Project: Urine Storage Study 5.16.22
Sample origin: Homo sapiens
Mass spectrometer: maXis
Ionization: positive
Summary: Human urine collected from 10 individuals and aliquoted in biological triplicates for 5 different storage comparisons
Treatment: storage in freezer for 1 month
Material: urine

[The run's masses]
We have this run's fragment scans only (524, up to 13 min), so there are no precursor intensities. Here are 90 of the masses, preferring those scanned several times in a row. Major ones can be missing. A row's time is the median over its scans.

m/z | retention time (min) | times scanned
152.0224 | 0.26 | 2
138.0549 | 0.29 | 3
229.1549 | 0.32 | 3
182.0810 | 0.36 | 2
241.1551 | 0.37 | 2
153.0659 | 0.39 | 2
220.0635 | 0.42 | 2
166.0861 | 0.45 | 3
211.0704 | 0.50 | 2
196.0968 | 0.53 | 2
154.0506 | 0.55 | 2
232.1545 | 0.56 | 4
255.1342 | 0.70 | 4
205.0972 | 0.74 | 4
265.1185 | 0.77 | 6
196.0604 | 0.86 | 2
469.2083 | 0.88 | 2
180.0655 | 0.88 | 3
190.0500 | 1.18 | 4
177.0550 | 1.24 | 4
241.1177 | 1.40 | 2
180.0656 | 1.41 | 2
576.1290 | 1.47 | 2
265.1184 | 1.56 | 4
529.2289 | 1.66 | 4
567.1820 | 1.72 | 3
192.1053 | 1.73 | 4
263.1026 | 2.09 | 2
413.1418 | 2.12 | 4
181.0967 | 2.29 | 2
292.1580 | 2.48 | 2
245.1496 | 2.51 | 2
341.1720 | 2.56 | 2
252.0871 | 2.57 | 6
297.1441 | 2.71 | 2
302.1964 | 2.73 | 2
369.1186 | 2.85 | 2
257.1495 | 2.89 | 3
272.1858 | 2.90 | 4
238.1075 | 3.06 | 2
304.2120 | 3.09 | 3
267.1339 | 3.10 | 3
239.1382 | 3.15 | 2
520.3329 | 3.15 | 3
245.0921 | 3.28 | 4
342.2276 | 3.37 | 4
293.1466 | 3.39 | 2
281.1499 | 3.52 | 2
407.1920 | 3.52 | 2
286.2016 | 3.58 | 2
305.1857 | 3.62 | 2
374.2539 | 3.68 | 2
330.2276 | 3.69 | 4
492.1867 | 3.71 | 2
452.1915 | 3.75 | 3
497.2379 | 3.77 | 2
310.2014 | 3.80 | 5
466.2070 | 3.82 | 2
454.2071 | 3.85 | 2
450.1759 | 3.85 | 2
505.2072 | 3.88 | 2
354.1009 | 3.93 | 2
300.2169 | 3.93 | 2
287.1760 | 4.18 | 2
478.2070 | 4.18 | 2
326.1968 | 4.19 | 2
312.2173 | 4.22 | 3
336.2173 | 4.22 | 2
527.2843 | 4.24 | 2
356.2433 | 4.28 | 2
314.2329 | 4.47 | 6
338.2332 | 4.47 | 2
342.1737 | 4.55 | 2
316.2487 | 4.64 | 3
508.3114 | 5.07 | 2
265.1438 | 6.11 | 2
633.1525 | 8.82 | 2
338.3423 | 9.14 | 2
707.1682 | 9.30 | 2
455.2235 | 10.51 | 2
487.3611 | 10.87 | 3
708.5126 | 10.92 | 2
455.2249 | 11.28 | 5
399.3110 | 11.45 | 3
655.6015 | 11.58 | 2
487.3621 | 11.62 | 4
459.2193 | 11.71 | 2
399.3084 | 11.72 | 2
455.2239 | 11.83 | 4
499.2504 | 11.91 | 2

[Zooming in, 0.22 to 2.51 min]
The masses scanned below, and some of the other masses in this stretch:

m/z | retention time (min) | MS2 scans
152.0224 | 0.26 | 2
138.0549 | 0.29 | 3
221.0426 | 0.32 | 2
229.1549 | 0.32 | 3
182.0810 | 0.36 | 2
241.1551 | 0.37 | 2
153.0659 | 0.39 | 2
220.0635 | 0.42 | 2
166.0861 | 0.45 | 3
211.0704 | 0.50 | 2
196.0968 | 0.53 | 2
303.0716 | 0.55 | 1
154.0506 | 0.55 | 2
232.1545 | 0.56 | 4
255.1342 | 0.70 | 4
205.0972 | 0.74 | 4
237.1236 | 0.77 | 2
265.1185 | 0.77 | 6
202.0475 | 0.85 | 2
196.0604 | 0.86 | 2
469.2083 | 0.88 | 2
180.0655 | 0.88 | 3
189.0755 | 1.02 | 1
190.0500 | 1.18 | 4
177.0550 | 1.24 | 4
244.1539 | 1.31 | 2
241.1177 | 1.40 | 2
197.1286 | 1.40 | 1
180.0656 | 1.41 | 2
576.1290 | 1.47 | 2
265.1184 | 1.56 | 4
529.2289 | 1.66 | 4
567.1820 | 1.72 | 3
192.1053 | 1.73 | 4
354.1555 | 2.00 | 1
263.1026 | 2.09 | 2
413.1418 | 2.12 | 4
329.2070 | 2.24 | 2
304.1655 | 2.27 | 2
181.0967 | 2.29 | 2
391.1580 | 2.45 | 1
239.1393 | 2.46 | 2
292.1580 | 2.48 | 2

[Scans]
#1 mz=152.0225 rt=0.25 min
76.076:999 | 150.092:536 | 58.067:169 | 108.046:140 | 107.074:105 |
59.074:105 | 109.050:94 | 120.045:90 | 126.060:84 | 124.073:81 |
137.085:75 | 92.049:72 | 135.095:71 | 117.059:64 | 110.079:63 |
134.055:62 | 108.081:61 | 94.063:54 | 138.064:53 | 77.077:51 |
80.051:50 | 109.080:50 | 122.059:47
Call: Unknown.

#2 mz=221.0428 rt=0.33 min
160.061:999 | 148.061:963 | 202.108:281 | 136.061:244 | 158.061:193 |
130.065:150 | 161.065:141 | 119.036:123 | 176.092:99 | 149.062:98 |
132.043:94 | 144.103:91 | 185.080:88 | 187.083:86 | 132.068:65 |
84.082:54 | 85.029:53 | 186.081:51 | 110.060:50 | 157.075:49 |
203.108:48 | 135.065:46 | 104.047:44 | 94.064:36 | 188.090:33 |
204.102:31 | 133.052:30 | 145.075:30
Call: Low-mass fragments fit 85.029 C4H5O2+.

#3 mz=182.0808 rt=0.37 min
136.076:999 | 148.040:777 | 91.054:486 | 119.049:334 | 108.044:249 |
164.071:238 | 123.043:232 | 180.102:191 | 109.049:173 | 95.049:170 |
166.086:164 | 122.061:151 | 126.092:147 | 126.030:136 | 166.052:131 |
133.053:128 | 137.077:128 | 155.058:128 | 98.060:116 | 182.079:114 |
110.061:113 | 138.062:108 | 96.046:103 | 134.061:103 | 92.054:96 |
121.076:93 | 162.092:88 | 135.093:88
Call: C9H12NO3+; most likely C9H11NO3 as [M+H]+. No structure assigned.
Peaks:
  91.054 C7H7+ (C2H5NO3 lost)
  95.049 C6H7O+ (C3H5NO2 lost)
  98.060 C5H8NO+ (C4H4O2 lost)
  108.044 C6H6NO+ (C3H6O2 lost)
  119.049 C8H7O+ (CH5NO2 lost)
  123.043 C7H7O2+ (C2H5NO lost)
  126.092 C7H12NO+ (C2O2 lost)
  136.076 C8H10NO+ (CH2O2 lost)
  148.040 C8H6NO2+
  155.058 C7H9NO3+•
  164.071 C9H10NO2+ (H2O lost)
  182.079 C9H12NO3+ (precursor)
Ranked candidates for C9H11NO3 [M+H]+:
  Tyrosine, NC(Cc1ccc(O)cc1)C(=O)O (0.35)
  not listed (0.65)

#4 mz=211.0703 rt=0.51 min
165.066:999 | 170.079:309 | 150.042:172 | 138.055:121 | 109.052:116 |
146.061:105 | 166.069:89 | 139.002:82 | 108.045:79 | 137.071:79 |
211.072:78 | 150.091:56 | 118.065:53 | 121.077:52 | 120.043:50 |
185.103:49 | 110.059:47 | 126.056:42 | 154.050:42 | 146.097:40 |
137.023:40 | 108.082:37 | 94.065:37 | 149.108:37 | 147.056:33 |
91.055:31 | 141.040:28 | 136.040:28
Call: C9H11N2O4+; most likely C9H10N2O4 as [M+H]+. No structure assigned. Likely class: Carboxylic acids and derivatives.
Peaks:
  108.045 C6H6NO+
  109.052 C6H7NO+•
  118.065 C8H8N+ (CH3NO4 lost)
  121.077 C7H9N2+ (C2H2O4 lost)
  137.071 C7H9N2O+ (C2H2O3 lost)
  138.055 C7H8NO2+ (C2H3NO2 lost)
  150.042 C7H6N2O2+•
  154.050 C7H8NO3+ (C2H3NO lost)
  165.066 C8H9N2O2+ (CH2O2 lost)
  211.072 C9H11N2O4+ (precursor)
Ranked candidates for C9H10N2O4 [M+H]+:
  2-[(1-methyl-6-oxopyridine-3-carbonyl)amino]acetic acid, Cn1cc(C(=O)NCC(=O)O)ccc1=O (0.24)
  not listed (0.76)

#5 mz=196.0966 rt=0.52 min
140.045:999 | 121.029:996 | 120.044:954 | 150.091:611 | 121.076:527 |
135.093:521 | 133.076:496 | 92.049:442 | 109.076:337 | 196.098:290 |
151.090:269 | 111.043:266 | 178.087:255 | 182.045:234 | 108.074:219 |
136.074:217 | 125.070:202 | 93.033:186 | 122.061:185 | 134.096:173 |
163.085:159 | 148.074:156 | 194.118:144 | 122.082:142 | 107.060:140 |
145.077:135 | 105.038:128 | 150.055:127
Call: Best ion formula, uncertain: C10H14NO3+. The call may need more than this one scan.

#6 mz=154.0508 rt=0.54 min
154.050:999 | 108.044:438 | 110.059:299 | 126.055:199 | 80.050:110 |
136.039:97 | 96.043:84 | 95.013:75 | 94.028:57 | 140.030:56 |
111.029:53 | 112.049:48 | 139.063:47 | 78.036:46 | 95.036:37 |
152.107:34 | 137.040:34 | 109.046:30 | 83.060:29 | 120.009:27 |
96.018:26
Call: Precursor loses H2O to 136.039, CH2O2 to 108.044, C2H4O2 to 94.028, C2H2O3 to 80.050. Low-mass fragments fit 126.055 C6H8NO2+, 108.044 C6H6NO+, 94.028 C5H4NO+.

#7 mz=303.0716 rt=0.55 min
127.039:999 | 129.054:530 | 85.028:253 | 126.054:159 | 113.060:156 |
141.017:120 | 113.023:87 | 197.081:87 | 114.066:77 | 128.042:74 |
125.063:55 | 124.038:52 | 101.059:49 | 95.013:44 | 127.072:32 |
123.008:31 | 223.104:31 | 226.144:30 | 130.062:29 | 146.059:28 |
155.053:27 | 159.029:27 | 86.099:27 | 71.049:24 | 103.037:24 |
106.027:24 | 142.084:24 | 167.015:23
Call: Best ion formula, uncertain: C12H15O9+.
Peaks:
  85.028 C4H5O2+
  95.013 C5H3O2+
  101.059 C5H9O2+
  113.023 C5H5O3+
  113.060 C6H9O2+
  127.039 C6H7O3+
  129.054 C6H9O3+
  141.017 C6H5O4+
  197.081 C10H13O4+

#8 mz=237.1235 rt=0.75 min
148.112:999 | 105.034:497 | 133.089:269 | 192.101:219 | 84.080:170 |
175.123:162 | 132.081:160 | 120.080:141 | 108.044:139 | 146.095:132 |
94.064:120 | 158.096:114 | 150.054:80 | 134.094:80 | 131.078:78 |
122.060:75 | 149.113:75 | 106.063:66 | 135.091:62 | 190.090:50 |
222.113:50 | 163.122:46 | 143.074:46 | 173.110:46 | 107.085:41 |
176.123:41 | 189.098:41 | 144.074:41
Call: C12H17N2O3+; most likely C12H16N2O3 as [M+H]+. No structure assigned.
Peaks:
  84.080 C5H10N+
  94.064 C6H8N+
  105.034 C7H5O+
  107.085 C8H11+
  108.044 C6H6NO+
  120.080 C8H10N+
  122.060 C7H8NO+
  132.081 C9H10N+
  146.095 C10H12N+ (C2H5NO3 lost)
  148.112 C10H14N+ (C2H3NO3 lost)
  150.054 C8H8NO2+ (C4H9NO lost)
  158.096 C11H12N+ (CH5NO3 lost)
  175.123 C11H15N2+ (CH2O3 lost)
  192.101 C11H14NO2+ (CH3NO lost)
Ranked candidates for C12H16N2O3 [M+H]+:
  n5-benzoylornithine, NC(CCCNC(=O)c1ccccc1)C(=O)O (0.07)
  5-amino-2-benzamidopentanoic acid, NCCCC(NC(=O)c1ccccc1)C(=O)O (0.03)
  not listed (0.90)

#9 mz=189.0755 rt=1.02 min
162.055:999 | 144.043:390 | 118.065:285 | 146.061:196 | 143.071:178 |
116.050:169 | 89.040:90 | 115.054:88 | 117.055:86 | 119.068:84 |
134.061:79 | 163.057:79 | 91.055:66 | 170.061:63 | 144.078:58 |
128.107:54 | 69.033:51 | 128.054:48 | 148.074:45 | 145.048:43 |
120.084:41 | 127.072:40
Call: Low-mass fragments fit 118.065 C8H8N+, 117.055 C5H9O3+, 116.050 C8H6N+, 69.033 C4H5O+.

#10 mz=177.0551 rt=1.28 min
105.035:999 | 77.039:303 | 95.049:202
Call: The ion is C10H9O3+.

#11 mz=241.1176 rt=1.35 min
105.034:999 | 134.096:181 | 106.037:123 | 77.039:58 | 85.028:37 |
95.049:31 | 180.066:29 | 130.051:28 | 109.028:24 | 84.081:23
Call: Best ion formula, uncertain: C11H17N2O4+.
Peaks:
  77.039 C6H5+
  105.034 C7H5O+
  134.096 C9H12N+

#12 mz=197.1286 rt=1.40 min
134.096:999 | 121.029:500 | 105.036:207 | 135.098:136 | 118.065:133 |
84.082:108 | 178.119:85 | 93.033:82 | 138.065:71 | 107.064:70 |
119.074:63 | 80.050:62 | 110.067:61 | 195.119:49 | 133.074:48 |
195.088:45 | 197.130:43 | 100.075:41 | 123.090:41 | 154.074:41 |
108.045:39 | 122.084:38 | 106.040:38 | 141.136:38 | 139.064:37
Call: Best ion formula, uncertain: C10H17N2O2+.
Peaks:
  80.050 C5H6N+
  84.082 C5H10N+
  93.033 C6H5O+
  100.075 C5H10NO+ (C5H7NO lost)
  118.065 C8H8N+
  134.096 C9H12N+ (CH5NO2 lost)
  197.130 C10H17N2O2+ (precursor)

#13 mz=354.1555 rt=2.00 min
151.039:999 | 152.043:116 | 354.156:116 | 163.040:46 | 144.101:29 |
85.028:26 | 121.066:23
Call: Best ion formula, uncertain: C17H24NO7+. A better scan would help confirm this.
Peaks:
  151.039 C8H7O3+
  163.040 C9H7O3+
  354.156 C17H24NO7+ (precursor)

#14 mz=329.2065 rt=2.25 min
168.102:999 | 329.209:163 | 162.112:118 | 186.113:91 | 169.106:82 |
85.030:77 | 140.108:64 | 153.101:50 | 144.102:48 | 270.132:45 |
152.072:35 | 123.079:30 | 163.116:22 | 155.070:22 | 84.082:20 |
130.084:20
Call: C16H29N2O5+; most likely C16H28N2O5 as [M+H]+. No structure assigned.
Peaks:
  140.108 C8H14NO+
  144.102 C7H14NO2+
  153.101 C8H13N2O+
  162.112 C7H16NO3+
  168.102 C9H14NO2+
  186.113 C9H16NO3+
  329.209 C16H29N2O5+ (precursor)
Ranked candidates for C16H28N2O5 [M+H]+:
  C[N+](C)(C)CC(CC(=O)[O-])OC(=O)CCC(=O)N1CCCCC1 (in silico) (0.18)
  not listed (0.82)

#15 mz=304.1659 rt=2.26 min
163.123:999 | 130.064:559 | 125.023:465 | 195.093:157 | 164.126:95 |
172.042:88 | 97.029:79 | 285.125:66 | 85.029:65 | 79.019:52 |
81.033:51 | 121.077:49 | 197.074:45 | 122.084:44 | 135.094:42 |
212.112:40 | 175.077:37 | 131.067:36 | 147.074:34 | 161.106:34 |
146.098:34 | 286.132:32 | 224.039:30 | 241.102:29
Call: Low-mass fragments fit 163.123 C10H15N2+, 125.023 C6H5O3+, 97.029 C5H5O2+, 85.029 C4H5O2+.

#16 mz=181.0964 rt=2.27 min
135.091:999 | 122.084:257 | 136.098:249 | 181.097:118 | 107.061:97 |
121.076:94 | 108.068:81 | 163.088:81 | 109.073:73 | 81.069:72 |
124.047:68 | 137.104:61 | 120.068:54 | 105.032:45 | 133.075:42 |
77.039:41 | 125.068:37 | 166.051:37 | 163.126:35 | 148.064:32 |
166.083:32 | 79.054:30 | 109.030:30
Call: Precursor loses CH2O2 to 135.091. Low-mass fragments fit 135.091 C8H11N2+, 121.076 C7H9N2+.

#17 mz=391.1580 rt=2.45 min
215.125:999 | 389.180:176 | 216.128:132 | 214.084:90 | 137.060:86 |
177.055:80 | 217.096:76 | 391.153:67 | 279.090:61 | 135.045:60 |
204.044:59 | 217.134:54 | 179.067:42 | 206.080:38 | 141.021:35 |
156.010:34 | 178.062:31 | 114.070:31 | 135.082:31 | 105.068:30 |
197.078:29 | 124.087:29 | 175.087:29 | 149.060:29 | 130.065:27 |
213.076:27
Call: Precursor loses C6H8O6 to 215.125. Low-mass fragments fit 137.060 C8H9O2+.

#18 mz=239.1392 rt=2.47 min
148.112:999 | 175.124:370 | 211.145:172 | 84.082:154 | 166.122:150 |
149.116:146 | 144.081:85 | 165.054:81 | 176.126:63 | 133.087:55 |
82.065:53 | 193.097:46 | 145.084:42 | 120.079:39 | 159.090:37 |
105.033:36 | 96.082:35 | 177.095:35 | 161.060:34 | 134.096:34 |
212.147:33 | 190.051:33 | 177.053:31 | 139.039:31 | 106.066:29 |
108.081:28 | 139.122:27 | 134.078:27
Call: C12H19N2O3+; most likely C12H18N2O3 as [M+H]+. No structure assigned.
Peaks:
  82.065 C5H8N+
  144.081 C10H10N+
  148.112 C10H14N+ (C2H5NO3 lost)
  165.054 C9H9O3+ (C3H10N2 lost)
  166.122 C10H16NO+ (C2H3NO2 lost)
  175.124 C11H15N2+ (CH2O2 + H2O lost)
  193.097 C10H13N2O2+ (C2H6O lost)
  211.145 C11H19N2O2+ (CO lost)

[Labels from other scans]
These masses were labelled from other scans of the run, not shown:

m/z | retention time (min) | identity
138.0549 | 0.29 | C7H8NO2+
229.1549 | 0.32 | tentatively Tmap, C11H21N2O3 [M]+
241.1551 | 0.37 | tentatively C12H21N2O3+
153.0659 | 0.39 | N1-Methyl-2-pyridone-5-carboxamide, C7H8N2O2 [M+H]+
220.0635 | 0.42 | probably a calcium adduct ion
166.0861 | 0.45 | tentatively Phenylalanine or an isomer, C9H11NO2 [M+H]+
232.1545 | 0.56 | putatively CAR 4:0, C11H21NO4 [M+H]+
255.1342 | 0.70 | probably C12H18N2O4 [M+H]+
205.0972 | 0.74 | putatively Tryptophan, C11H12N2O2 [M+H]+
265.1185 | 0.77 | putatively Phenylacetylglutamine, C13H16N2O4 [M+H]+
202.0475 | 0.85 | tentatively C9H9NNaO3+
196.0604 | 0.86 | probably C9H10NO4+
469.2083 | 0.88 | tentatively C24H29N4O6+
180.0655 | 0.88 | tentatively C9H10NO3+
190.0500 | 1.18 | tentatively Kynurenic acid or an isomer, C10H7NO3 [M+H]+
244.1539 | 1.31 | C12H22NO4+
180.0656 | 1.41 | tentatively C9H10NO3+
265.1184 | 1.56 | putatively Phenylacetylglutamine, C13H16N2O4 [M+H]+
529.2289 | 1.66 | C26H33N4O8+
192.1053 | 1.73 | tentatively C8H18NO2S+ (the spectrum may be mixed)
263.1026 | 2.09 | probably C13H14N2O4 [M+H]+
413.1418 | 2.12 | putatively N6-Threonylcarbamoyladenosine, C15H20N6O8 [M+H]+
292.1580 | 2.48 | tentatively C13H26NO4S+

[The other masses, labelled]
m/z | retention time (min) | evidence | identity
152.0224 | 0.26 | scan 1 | unknown
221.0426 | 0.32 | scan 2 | unknown
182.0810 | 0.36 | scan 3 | probably C9H11NO3 [M+H]+
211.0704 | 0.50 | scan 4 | probably C9H10N2O4 [M+H]+
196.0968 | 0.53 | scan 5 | tentatively C10H14NO3+
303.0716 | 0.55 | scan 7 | tentatively C12H15O9+
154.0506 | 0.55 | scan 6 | unknown
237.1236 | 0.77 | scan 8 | probably C12H16N2O3 [M+H]+
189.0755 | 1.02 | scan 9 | unknown
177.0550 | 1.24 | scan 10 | probably C10H9O3+
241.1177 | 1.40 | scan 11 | tentatively C11H17N2O4+
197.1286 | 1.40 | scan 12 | tentatively C10H17N2O2+
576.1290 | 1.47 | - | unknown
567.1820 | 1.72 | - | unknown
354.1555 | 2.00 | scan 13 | tentatively C17H24NO7+
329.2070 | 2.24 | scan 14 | probably C16H28N2O5 [M+H]+
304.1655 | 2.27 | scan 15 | unknown
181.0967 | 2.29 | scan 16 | unknown
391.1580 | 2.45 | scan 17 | unknown
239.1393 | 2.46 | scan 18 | probably C12H18N2O3 [M+H]+